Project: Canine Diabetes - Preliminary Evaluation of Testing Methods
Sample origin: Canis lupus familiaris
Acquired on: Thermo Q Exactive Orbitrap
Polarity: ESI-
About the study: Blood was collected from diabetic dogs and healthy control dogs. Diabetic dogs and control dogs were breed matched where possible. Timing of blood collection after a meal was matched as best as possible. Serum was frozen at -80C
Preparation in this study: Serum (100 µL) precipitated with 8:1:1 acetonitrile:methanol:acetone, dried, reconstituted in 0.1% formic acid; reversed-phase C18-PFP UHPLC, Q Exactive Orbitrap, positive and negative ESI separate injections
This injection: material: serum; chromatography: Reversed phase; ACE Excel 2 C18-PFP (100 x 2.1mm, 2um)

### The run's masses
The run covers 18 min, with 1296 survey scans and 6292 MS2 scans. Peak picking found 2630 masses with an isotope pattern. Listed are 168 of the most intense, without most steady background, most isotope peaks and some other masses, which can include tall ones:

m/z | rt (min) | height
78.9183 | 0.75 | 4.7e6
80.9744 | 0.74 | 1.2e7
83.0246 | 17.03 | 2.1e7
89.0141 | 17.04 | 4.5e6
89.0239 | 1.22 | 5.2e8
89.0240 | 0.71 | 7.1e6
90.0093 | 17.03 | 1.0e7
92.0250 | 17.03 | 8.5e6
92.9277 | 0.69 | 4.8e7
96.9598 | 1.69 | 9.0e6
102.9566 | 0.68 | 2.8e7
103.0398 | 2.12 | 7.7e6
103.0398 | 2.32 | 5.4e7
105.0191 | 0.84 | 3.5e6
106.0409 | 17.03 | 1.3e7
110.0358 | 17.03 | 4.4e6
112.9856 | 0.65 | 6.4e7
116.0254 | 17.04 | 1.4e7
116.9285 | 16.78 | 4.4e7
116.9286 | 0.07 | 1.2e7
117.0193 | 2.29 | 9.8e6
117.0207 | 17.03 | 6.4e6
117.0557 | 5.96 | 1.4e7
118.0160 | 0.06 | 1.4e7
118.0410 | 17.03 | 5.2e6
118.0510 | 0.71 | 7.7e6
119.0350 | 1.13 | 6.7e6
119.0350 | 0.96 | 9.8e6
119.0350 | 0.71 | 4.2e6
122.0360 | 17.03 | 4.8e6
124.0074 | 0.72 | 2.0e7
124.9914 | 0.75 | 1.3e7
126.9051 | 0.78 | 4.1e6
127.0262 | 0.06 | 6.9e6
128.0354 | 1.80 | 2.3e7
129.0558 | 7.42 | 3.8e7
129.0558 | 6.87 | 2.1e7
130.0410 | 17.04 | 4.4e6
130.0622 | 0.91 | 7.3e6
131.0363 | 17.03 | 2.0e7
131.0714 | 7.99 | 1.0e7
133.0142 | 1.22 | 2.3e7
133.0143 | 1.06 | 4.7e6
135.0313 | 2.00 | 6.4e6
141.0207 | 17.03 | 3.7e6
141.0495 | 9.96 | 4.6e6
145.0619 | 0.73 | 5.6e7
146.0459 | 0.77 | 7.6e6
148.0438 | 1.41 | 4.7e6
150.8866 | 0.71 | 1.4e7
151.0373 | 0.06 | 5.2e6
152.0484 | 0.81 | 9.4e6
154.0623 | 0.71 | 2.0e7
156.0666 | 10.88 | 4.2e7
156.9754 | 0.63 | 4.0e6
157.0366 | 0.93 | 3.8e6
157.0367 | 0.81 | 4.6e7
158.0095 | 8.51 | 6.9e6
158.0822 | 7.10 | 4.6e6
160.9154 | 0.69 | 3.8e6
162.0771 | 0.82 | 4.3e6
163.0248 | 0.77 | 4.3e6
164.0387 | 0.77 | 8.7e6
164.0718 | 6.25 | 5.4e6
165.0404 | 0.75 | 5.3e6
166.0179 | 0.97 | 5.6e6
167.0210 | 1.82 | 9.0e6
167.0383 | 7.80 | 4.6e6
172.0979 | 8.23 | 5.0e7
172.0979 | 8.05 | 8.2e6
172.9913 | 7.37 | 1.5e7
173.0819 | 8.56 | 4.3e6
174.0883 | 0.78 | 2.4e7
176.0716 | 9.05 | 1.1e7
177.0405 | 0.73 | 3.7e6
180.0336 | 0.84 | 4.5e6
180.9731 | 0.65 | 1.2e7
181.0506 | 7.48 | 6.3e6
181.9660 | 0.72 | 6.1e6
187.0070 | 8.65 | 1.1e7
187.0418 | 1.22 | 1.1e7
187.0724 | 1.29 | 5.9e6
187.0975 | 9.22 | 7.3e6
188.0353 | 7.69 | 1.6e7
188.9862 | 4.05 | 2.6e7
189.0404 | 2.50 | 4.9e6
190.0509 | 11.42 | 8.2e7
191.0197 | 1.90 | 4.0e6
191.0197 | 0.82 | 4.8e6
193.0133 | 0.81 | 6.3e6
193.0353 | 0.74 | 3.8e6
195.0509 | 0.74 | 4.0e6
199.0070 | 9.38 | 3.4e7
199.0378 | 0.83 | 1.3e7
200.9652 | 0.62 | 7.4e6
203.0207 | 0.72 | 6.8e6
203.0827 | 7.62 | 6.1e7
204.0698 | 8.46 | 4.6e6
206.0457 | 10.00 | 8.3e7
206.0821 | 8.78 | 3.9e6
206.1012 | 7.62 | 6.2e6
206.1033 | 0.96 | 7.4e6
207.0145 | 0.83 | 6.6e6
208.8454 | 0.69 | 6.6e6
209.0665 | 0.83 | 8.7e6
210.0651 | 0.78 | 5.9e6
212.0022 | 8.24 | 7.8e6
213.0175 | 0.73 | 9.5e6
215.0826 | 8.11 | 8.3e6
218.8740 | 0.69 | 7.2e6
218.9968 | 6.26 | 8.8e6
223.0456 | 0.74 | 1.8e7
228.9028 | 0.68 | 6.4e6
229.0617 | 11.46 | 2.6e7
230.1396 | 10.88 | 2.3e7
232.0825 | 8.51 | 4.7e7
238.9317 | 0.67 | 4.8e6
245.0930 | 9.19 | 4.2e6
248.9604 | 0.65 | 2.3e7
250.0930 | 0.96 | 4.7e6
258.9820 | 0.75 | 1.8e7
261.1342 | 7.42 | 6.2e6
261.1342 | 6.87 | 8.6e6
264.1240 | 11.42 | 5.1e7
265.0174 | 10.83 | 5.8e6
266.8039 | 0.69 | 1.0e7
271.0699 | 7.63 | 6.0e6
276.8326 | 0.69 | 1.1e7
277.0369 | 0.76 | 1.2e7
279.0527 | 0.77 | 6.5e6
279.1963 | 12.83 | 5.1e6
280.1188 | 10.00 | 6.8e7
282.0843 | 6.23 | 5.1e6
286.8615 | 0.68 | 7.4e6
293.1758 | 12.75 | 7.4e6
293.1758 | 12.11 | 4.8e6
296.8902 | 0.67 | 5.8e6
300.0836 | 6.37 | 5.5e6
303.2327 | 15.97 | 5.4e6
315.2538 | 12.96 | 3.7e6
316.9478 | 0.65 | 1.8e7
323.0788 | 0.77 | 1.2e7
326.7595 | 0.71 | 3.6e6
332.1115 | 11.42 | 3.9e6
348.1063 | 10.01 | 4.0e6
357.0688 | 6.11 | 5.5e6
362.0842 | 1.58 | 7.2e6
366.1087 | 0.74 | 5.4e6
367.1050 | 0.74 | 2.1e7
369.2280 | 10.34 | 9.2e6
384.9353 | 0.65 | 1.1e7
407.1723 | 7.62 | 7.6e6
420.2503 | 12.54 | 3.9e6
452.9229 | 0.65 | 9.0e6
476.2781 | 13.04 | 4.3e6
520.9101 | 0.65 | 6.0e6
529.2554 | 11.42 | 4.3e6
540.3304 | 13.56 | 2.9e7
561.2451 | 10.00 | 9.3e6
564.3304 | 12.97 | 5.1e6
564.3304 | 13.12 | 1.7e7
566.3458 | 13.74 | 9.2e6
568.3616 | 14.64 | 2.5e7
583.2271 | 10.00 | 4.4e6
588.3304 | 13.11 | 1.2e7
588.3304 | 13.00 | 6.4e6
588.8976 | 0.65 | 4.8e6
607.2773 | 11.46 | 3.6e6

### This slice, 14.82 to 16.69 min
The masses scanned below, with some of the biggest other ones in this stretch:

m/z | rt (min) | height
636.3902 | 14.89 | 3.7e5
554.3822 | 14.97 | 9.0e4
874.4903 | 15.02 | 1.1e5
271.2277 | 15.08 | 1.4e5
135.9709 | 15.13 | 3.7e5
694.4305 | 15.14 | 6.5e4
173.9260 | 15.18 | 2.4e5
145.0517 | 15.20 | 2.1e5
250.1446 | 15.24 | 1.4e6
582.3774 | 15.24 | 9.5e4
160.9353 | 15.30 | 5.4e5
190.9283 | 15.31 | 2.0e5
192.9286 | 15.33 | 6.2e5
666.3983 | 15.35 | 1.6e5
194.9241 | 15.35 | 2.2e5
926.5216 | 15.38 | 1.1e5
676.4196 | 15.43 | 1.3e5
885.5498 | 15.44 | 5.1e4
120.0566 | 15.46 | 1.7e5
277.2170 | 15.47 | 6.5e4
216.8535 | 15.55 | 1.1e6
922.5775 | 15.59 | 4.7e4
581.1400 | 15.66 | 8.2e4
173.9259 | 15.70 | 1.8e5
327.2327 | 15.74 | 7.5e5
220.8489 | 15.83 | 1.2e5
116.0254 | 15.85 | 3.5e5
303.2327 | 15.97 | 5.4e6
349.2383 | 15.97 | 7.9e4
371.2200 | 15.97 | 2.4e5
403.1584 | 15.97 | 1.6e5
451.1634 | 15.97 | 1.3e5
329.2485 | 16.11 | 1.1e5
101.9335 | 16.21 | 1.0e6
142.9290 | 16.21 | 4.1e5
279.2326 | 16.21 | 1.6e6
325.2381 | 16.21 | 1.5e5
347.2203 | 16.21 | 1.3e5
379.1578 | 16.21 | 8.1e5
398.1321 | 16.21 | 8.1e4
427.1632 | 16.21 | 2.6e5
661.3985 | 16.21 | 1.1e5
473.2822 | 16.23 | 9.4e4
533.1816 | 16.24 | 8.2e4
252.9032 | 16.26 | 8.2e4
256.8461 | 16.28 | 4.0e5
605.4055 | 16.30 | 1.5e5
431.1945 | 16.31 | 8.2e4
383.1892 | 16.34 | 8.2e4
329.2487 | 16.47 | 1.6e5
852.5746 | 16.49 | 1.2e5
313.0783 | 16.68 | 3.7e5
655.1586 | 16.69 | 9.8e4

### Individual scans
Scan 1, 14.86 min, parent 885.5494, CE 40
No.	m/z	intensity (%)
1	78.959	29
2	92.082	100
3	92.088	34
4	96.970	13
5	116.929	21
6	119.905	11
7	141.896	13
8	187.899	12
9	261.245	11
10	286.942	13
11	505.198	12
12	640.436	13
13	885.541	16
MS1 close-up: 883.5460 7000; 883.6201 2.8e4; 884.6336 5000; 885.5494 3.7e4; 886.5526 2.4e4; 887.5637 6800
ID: Best ion formula, uncertain: C47H82O13P-. A better scan would help confirm this. Some main peaks are unassigned, so the spectrum may be mixed.

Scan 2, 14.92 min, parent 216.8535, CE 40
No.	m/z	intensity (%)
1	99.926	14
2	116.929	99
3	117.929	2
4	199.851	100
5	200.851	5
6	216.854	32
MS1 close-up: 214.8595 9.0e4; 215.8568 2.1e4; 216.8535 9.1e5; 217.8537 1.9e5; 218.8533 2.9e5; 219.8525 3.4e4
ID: Likely inorganic or metal-containing ion.

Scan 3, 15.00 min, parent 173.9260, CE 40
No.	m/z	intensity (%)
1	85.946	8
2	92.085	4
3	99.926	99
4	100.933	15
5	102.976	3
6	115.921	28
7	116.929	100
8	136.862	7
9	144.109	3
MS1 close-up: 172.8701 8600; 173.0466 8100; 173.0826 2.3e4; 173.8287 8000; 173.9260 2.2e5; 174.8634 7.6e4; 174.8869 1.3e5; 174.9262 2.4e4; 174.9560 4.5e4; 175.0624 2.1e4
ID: Likely inorganic or metal-containing ion.

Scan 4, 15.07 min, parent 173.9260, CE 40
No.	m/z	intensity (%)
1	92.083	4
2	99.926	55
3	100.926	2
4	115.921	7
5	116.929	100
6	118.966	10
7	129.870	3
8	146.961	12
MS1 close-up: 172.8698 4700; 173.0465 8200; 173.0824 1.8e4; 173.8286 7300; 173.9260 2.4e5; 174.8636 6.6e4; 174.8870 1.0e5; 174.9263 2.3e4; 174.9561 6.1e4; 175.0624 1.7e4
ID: Likely inorganic or metal-containing ion.

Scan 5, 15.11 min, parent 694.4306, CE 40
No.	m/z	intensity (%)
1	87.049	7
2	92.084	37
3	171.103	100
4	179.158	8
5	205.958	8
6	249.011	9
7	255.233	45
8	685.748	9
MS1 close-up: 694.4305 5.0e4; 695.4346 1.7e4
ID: Likely the lipid PC 25:1;O (C33H64NO9P, [M+HCOO]-).
Peak assignments: 255.233 C16H31O2- | 171.103 C9H15O3-

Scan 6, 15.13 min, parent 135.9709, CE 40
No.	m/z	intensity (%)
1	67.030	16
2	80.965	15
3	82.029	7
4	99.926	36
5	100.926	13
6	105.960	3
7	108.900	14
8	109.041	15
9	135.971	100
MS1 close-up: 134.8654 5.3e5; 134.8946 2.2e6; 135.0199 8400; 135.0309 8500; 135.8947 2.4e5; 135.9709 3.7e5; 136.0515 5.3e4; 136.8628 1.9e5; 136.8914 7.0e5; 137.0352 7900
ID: Ion C2H2NO4S-, likely [M-H]- of C2H3NO4S; structure open.

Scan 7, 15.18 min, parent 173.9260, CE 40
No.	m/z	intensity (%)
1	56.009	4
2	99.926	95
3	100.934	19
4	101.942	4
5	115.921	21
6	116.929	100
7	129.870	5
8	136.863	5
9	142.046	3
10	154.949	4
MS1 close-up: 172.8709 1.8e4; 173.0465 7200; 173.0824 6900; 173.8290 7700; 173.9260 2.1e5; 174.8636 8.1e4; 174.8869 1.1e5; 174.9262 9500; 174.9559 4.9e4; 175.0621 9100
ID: Likely inorganic or metal-containing ion.

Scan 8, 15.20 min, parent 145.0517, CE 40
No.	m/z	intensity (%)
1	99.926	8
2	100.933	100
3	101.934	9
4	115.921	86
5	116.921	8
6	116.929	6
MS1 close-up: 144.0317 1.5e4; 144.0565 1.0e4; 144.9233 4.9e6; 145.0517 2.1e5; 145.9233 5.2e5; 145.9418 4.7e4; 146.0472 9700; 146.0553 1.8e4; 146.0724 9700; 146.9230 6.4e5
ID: Likely inorganic or metal-containing ion. The spectrum may be mixed.

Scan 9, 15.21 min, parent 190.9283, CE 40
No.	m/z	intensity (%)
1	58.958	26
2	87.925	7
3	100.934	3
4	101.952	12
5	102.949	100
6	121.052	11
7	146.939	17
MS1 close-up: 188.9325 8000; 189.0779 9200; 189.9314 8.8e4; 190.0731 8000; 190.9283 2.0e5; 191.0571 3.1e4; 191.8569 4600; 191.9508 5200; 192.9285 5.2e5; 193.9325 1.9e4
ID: Likely inorganic or metal-containing ion.

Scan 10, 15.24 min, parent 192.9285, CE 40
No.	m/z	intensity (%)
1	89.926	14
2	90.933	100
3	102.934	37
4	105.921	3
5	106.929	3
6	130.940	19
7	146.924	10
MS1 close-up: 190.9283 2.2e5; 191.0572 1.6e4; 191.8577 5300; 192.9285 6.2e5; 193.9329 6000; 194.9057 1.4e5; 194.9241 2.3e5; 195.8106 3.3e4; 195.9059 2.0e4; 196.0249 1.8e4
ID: Likely inorganic or metal-containing ion.

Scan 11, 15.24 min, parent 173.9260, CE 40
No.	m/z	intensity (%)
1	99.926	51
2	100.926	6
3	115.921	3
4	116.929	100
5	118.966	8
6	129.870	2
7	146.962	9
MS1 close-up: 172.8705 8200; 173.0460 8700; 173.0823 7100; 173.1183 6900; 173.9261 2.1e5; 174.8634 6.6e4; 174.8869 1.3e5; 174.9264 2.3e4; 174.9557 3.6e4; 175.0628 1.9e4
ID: Likely inorganic or metal-containing ion.

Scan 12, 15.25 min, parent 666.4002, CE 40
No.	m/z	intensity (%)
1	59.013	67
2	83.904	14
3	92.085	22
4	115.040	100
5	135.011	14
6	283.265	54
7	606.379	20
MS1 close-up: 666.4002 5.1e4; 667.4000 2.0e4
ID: The ion is C32H61NO11P-. Class: Glycerophospholipids.
Peak assignments: 606.379 C30H57NO9P- (C2H4O2 lost) | 283.265 C18H35O2- | 115.040 C5H7O3- | 59.013 C2H3O2-

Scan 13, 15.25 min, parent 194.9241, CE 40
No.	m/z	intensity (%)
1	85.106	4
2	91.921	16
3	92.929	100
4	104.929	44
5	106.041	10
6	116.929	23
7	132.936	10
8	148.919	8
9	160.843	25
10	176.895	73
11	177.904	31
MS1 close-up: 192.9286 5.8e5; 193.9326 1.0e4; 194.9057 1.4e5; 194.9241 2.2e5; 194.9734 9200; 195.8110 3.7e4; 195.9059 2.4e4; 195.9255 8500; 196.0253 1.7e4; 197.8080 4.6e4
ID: Likely inorganic or metal-containing ion.

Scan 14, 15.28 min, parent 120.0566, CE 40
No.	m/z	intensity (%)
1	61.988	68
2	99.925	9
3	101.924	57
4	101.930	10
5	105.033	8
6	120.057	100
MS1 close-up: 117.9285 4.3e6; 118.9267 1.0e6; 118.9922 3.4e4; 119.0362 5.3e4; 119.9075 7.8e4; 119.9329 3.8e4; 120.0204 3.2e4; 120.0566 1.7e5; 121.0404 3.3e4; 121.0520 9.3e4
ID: Likely inorganic or metal-containing ion. The spectrum may be mixed.

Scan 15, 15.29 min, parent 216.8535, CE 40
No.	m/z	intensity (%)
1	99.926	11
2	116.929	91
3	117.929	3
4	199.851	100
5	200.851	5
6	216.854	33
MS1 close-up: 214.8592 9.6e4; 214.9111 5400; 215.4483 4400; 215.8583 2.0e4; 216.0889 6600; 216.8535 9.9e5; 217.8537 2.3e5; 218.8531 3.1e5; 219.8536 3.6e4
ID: Likely inorganic or metal-containing ion.

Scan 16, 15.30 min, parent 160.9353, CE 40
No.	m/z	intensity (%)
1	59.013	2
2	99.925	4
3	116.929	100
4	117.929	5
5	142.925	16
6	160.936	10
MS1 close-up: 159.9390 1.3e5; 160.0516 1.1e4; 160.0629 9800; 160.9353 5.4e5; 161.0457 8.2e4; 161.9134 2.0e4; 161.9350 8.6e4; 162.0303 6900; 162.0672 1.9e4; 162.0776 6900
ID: Likely inorganic or metal-containing ion.

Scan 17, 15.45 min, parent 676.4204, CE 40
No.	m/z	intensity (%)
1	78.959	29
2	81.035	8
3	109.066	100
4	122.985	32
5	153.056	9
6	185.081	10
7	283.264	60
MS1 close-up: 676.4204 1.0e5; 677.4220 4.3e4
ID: Ranked ion formulas (unconfirmed): C34H63NO10P-, score 0.62. If right, neutral C34H64NO10P, [M-H]-. Assuming C34H63NO10P-: assigned ions: 283.264 C18H35O2-, 185.081 C9H13O4-, 153.056 C8H9O3-, 122.985 C2H4O4P-, 109.066 C7H9O-, 81.035 C5H5O-, 78.959 O3P-.

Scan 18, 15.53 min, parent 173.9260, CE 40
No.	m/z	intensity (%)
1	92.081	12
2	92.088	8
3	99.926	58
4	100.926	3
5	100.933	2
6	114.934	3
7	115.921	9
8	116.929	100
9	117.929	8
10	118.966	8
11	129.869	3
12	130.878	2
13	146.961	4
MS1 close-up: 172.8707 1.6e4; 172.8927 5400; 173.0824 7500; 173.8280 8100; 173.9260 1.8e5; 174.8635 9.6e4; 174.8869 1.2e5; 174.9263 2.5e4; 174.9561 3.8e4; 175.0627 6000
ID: Likely inorganic or metal-containing ion.

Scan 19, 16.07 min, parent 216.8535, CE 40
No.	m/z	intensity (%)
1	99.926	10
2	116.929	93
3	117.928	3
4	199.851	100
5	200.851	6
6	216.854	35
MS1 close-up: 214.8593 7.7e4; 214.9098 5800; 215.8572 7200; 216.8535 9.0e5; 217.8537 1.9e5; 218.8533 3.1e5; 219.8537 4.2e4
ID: Likely inorganic or metal-containing ion.

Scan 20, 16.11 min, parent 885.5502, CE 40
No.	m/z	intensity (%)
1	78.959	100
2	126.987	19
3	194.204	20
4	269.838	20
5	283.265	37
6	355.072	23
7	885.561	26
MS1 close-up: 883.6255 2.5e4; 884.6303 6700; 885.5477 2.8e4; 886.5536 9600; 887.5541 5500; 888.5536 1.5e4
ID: Likely the lipid PI 38:4 (C47H83O13P, [M-H]-). A better scan would help confirm this.
Peak assignments: 283.265 C18H35O2- | 78.959 O3P-

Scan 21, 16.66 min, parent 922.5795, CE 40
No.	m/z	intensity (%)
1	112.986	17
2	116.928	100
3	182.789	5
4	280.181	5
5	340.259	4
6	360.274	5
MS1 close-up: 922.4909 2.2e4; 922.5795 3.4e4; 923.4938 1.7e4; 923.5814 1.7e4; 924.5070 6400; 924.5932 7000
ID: Best ion formula, uncertain: C48H86NNaO12P-. This ion alone may not settle the call. Some main peaks are unassigned, so the spectrum may be mixed.

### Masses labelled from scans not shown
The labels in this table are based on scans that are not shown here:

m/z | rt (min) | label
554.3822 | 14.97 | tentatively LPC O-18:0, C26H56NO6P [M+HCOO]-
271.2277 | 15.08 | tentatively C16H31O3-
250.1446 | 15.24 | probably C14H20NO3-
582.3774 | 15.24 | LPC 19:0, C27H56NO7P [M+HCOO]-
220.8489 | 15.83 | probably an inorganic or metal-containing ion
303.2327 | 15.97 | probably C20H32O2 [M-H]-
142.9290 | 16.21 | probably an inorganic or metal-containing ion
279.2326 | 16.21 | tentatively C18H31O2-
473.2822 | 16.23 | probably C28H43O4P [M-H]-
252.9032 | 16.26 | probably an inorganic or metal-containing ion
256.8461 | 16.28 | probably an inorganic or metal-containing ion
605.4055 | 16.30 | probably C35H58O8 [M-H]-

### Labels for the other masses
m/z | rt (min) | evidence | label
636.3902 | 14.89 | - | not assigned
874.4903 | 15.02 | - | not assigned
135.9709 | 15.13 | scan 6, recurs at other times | probably C2H3NO4S [M-H]- (perhaps background, or a peak's tail)
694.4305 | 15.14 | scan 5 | likely PC 25:1;O, C33H64NO9P [M+HCOO]-
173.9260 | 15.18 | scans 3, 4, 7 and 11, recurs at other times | probably an inorganic or metal-containing ion (perhaps background, or a peak's tail)
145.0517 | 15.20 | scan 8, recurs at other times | probably an inorganic or metal-containing ion (perhaps background, or a peak's tail)
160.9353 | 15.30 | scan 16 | probably an inorganic or metal-containing ion
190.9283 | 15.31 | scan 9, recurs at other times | probably an inorganic or metal-containing ion (perhaps background, or a peak's tail)
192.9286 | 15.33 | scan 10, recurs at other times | probably an inorganic or metal-containing ion (perhaps background, or a peak's tail)
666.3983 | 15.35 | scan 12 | C32H61NO11P-
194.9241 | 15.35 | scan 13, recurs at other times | probably an inorganic or metal-containing ion (perhaps background, or a peak's tail)
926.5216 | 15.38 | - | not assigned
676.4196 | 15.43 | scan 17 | not assigned
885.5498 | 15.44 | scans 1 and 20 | likely PI 38:4, C47H83O13P [M-H]-
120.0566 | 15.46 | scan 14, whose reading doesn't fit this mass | not assigned
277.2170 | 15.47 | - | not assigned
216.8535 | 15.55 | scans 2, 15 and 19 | probably an inorganic or metal-containing ion
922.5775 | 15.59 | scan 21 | tentatively C48H86NNaO12P- (the spectrum may be mixed)
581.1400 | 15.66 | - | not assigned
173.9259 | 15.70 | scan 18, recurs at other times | probably an inorganic or metal-containing ion (perhaps background, or a peak's tail)
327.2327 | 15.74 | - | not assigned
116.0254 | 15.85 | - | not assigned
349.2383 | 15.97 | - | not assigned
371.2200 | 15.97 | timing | probably [M-H+HCOONa]- of the molecule that gives 303.2327 (C20H32O2)
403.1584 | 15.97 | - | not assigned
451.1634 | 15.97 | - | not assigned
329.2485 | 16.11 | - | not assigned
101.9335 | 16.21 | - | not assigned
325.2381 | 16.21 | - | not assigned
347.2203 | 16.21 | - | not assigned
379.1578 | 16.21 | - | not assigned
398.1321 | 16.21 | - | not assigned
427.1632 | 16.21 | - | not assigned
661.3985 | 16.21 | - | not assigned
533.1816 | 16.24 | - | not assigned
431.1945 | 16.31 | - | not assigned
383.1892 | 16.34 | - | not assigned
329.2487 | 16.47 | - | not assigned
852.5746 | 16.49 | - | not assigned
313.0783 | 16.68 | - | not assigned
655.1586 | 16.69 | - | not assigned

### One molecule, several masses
- At 15.97 min, 2 masses probably come from one molecule, C20H32O2: 303.2327 [M-H]- and 371.2200 [M-H+HCOONa]-.